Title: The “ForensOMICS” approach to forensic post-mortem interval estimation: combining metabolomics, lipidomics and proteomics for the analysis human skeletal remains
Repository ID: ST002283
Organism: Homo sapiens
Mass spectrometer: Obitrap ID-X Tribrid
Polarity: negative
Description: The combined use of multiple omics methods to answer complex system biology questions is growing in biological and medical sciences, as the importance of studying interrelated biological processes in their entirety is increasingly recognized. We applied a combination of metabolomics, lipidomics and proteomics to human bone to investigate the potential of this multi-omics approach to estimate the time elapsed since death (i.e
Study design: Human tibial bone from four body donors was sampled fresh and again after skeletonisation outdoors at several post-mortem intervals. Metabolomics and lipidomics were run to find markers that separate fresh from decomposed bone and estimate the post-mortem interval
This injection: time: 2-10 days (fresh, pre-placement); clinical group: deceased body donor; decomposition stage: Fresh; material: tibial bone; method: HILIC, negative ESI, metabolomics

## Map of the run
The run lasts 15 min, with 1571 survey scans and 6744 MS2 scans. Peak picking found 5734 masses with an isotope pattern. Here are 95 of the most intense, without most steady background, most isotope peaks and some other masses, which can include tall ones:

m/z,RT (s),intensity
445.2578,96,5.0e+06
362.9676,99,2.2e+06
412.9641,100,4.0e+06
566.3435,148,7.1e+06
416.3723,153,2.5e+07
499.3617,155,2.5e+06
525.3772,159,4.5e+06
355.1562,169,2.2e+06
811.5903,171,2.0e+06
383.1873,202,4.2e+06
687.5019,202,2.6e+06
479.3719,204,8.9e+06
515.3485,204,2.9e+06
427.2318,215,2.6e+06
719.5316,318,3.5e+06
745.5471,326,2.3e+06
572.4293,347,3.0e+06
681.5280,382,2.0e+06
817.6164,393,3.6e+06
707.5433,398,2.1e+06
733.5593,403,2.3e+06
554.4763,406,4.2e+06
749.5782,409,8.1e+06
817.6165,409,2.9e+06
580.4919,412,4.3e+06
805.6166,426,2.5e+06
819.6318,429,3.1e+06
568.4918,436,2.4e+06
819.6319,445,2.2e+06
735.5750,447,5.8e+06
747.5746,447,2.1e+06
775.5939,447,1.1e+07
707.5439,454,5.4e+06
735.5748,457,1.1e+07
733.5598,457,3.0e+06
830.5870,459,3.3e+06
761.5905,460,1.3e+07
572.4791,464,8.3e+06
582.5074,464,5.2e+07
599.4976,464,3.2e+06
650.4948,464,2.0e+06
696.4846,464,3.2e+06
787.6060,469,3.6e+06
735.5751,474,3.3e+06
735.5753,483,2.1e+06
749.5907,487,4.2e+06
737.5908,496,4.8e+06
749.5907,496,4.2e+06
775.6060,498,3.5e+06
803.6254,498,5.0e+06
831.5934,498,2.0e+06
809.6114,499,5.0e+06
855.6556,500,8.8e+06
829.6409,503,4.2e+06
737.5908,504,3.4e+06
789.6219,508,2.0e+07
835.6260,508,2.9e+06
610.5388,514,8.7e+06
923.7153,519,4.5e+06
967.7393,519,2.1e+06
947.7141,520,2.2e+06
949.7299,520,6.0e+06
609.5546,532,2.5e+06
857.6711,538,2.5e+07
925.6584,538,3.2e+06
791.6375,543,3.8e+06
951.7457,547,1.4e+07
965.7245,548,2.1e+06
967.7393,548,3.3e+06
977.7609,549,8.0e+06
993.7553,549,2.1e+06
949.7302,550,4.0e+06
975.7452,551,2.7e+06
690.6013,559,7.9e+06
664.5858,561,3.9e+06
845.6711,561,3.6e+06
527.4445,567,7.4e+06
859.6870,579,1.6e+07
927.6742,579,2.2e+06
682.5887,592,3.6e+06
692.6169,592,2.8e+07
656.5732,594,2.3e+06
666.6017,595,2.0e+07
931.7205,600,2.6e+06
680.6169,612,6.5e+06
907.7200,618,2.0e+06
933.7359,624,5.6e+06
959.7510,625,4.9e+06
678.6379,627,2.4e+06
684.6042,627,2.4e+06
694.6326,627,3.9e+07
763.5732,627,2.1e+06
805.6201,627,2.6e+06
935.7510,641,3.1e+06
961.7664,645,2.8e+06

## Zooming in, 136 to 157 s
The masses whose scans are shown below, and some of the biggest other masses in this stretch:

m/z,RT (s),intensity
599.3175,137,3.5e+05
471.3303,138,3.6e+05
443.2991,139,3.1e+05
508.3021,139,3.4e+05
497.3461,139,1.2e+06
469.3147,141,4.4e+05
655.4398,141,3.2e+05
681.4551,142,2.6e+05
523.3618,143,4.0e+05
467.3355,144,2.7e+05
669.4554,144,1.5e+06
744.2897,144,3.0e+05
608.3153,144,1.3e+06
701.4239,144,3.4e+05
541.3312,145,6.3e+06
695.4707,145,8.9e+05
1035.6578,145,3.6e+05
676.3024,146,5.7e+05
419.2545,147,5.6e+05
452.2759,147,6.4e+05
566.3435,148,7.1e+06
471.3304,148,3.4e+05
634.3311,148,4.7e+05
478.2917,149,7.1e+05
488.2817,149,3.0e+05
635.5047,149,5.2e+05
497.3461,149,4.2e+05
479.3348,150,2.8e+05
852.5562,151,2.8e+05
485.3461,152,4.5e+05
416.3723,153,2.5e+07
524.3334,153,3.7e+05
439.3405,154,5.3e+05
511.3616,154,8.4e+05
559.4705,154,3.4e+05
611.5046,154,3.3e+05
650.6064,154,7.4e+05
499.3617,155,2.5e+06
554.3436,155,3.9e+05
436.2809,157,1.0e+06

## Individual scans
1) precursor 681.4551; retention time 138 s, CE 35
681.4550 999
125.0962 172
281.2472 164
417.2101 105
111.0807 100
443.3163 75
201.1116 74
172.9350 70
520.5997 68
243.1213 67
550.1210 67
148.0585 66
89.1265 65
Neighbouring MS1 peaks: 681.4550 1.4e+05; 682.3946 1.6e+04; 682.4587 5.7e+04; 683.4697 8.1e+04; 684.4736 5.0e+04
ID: Best ion formula, uncertain: C38H65O10-.
Annotated peaks:
- 681.4550: precursor
- 443.3163: C28H43O4-
- 417.2101: C20H33O9-
- 281.2472: C18H33O2-
- 243.1213: C12H19O5-
- 201.1116: C10H17O4-
- 125.0962: C8H13O-
- 111.0807: C7H11O-

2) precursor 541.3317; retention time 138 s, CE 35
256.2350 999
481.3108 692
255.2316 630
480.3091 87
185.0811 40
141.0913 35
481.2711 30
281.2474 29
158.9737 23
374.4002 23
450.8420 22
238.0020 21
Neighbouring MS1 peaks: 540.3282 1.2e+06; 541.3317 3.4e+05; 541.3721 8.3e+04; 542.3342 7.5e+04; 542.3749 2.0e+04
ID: The ion is C25H51NO9P-. Class: Glycerophospholipids. What was isolated is the M+1 isotope of that ion.

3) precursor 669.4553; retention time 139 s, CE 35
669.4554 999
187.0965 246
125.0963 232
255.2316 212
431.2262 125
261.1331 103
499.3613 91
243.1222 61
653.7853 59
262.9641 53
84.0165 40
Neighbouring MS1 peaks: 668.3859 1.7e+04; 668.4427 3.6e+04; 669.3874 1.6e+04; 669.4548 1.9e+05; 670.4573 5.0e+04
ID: Best ion formula, uncertain: C37H65O10-.
Annotated peaks:
- 669.4554: precursor
- 499.3613: C28H51O7- (C9H14O3 lost)
- 431.2262: C21H35O9-
- 261.1331: C12H21O6-
- 255.2316: C16H31O2-
- 243.1222: C12H19O5-
- 187.0965: C9H15O4-
- 125.0963: C8H13O-

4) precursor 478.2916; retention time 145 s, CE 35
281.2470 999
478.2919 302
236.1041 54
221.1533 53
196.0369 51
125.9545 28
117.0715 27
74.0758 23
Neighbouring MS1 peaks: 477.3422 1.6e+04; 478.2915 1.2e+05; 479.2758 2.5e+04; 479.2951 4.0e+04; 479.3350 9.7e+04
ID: LPE 18:1, C23H46NO7P, [M-H]-; lysophosphatidylethanolamine by its class-specific fragments.
Annotated peaks:
- 478.2919: precursor
- 281.2470: C18H33O2- (C5H12NO5P lost)
- 236.1041: C9H19NO4P-
- 221.1533: C14H21O2-
- 196.0369: C5H11NO5P-

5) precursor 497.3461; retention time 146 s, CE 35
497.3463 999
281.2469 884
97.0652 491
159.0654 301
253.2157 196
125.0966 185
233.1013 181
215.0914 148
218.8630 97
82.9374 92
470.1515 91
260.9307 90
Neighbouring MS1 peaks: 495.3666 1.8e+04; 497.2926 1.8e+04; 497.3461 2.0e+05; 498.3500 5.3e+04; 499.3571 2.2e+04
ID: The ion is C28H49O7-. Class: Glycerolipids.
Annotated peaks:
- 497.3463: precursor
- 281.2469: C18H33O2-
- 253.2157: C16H29O2-
- 233.1013: C10H17O6-
- 215.0914: C10H15O5-
- 159.0654: C7H11O4-
- 125.0966: C8H13O-
- 97.0652: C6H9O-

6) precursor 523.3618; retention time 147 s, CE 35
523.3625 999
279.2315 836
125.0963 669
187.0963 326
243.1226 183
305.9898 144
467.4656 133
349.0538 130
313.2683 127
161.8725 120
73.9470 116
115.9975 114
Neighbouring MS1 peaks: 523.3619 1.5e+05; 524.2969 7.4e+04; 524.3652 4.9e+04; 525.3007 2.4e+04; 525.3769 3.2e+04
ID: The ion is C30H51O7-. Class: Glycerolipids.
Annotated peaks:
- 523.3625: precursor
- 279.2315: C18H31O2-
- 243.1226: C12H19O5-
- 187.0963: C9H15O4-
- 125.0963: C8H13O-

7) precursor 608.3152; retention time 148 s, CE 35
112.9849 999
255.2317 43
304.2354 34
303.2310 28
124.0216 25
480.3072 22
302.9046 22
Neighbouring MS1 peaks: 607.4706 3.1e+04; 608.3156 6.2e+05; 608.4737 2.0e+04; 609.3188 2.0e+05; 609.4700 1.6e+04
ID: The ion is C26H52NNaO11P-. Another ion of the same compound would help confirm this.
Annotated peaks:
- 255.2317: C16H31O2-
- 112.9849: C2H2NaO4-

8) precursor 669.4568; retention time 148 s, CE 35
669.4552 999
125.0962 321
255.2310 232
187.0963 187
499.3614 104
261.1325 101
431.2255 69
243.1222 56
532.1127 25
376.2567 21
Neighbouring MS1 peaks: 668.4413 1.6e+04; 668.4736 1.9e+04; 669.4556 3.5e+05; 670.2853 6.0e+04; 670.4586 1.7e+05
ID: Best ion formula, uncertain: C37H65O10-.
Annotated peaks:
- 669.4552: precursor
- 499.3614: C28H51O7- (C9H14O3 lost)
- 431.2255: C21H35O9-
- 261.1325: C12H21O6-
- 255.2310: C16H31O2-
- 243.1222: C12H19O5-
- 187.0963: C9H15O4-
- 125.0962: C8H13O-

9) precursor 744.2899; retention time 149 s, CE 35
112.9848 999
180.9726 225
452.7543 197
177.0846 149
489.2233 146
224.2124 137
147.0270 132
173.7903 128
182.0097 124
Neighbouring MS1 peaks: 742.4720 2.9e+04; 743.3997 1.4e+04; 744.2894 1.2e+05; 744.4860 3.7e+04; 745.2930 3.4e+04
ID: Candidate ion formulas, none certain: C44H43FN3O5S-, score 0.14.

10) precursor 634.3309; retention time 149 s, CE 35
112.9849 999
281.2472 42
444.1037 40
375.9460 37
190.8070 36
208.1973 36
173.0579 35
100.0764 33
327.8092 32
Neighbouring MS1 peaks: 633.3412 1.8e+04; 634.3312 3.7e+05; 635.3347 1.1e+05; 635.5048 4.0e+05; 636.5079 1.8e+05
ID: Best ion formula, uncertain: C28H54NNaO11P-. Another ion of the same compound would help confirm this.
Annotated peaks:
- 112.9849: C2H2NaO4-

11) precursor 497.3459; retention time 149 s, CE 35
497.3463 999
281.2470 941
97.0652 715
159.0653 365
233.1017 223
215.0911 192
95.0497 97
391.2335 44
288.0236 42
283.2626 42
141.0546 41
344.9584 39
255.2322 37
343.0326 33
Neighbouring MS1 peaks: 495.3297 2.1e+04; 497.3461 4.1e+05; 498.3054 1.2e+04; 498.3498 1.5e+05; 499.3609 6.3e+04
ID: The ion is C28H49O7-. Class: Glycerolipids.
Annotated peaks:
- 497.3463: precursor
- 283.2626: C18H35O2-
- 281.2470: C18H33O2-
- 233.1017: C10H17O6-
- 215.0911: C10H15O5-
- 159.0653: C7H11O4-
- 141.0546: C7H9O3-
- 97.0652: C6H9O-
- 95.0497: C6H7O-

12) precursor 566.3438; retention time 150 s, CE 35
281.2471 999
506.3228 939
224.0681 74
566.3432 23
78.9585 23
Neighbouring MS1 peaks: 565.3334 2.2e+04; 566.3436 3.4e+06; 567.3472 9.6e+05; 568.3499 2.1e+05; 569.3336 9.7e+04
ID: Level 3: LPC 18:1 | C26H52NO7P | [M+HCOO]-.
Annotated peaks:
- 566.3432: precursor
- 506.3228: C25H49NO7P- (C2H4O2 lost)
- 281.2471: C18H33O2-
- 224.0681: C7H15NO5P-

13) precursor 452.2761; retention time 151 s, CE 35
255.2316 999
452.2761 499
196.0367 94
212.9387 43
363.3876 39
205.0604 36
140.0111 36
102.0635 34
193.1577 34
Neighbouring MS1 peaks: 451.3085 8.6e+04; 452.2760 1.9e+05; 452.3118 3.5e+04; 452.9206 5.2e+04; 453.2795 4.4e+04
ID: [M-H]- of LPE 16:0, C21H44NO7P (rule-based lipid annotation).
Annotated peaks:
- 452.2761: precursor
- 255.2316: C16H31O2- (C5H12NO5P lost)
- 196.0367: C5H11NO5P-

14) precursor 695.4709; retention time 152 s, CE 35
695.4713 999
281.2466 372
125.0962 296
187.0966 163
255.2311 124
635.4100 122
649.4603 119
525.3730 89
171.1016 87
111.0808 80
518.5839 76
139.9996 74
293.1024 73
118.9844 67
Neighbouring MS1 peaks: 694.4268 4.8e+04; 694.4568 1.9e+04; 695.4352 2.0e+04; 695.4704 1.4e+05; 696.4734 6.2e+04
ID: Best ion formula, uncertain: C39H67O10-.
Annotated peaks:
- 695.4713: precursor
- 649.4603: C38H65O8- (CH2O2 lost)
- 635.4100: C36H59O9- (C3H8O lost)
- 525.3730: C30H53O7- (C9H14O3 lost)
- 293.1024: C15H17O6-
- 281.2466: C18H33O2-
- 255.2311: C16H31O2-
- 187.0966: C9H15O4-
- 171.1016: C9H15O3-
- 125.0962: C8H13O-
- 111.0808: C7H11O-

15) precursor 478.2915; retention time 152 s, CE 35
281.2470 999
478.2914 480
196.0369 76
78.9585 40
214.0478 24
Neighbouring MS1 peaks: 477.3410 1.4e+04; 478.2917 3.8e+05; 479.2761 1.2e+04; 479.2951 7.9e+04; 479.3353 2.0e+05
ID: LPE 18:1, C23H46NO7P, [M-H]-; lysophosphatidylethanolamine by its class-specific fragments.
Annotated peaks:
- 478.2914: precursor
- 281.2470: C18H33O2- (C5H12NO5P lost)
- 196.0369: C5H11NO5P-
- 78.9585: O3P-

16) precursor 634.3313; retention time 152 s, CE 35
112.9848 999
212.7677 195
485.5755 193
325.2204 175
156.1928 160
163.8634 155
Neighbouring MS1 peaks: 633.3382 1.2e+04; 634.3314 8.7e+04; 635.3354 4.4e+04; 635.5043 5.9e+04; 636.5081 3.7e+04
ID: Comes out with scan 12, and the two masses fit one molecule, C26H52NO7P, as [M+HCOO]- there and [M+HCOO+HCOONa]- here. The ion is then C28H54NNaO11P-.
Annotated peaks:
- 325.2204: C15H33O7-
- 112.9848: C2H2NaO4-

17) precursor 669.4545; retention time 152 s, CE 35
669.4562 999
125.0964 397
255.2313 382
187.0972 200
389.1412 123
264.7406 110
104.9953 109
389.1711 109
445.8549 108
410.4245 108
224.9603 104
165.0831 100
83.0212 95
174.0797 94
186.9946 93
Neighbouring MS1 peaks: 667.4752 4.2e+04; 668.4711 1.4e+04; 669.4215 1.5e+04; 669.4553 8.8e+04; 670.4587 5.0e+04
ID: Best ion formula, uncertain: C37H65O10-.
Annotated peaks:
- 669.4562: precursor
- 389.1412: C17H25O10-
- 255.2313: C16H31O2-
- 187.0972: C9H15O4-
- 125.0964: C8H13O-

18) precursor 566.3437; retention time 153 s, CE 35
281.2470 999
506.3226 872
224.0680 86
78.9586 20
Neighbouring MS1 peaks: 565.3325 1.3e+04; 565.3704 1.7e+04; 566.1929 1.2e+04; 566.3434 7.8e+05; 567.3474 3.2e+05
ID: [M+HCOO]- of LPC 18:1, C26H52NO7P (rule-based lipid annotation).
Annotated peaks:
- 506.3226: C25H49NO7P- (C2H4O2 lost)
- 281.2470: C18H33O2-
- 224.0680: C7H15NO5P-

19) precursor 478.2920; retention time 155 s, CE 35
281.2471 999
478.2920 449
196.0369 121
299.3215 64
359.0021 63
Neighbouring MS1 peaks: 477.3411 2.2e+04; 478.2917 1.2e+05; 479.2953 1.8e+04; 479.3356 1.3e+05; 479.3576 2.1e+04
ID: Likely the lipid LPE 18:1 (C23H46NO7P, [M-H]-).
Annotated peaks:
- 478.2920: precursor
- 281.2471: C18H33O2- (C5H12NO5P lost)
- 196.0369: C5H11NO5P-

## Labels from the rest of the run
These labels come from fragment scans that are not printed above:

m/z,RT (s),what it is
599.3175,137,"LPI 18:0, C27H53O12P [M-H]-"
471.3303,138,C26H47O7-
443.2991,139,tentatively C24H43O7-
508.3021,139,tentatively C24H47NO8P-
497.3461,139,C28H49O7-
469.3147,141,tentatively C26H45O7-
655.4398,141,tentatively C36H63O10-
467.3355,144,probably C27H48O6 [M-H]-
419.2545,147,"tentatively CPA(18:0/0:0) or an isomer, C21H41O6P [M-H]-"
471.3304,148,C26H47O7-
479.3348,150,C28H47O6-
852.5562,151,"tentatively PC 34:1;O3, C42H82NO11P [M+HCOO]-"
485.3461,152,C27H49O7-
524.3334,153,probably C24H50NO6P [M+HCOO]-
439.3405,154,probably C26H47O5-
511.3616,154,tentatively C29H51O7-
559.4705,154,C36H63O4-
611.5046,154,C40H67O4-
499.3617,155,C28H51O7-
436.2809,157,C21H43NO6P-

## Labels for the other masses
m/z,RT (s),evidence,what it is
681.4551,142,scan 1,tentatively C38H65O10-
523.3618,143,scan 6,C30H51O7-
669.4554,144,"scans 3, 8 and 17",tentatively C37H65O10-
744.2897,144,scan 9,not assigned
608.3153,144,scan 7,probably C26H52NNaO11P-
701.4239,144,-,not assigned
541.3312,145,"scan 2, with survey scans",probably an isotope peak of 540.3281
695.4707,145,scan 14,tentatively C39H67O10-
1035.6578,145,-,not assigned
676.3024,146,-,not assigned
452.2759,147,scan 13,"LPE 16:0, C21H44NO7P [M-H]-"
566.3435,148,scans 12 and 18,"LPC 18:1, C26H52NO7P [M+HCOO]-"
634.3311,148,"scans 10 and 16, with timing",probably [M+HCOO+HCOONa]- of the molecule that gives 566.3435 (LPC 18:1)
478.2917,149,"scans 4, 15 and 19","LPE 18:1, C23H46NO7P [M-H]-"
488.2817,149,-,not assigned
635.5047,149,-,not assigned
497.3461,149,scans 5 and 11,C28H49O7-
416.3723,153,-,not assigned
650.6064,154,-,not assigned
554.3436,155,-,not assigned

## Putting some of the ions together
- At 148 s, 2 masses probably come from one molecule, LPC 18:1 (C26H52NO7P): 566.3435 [M+HCOO]- and 634.3311 [M+HCOO+HCOONa]-.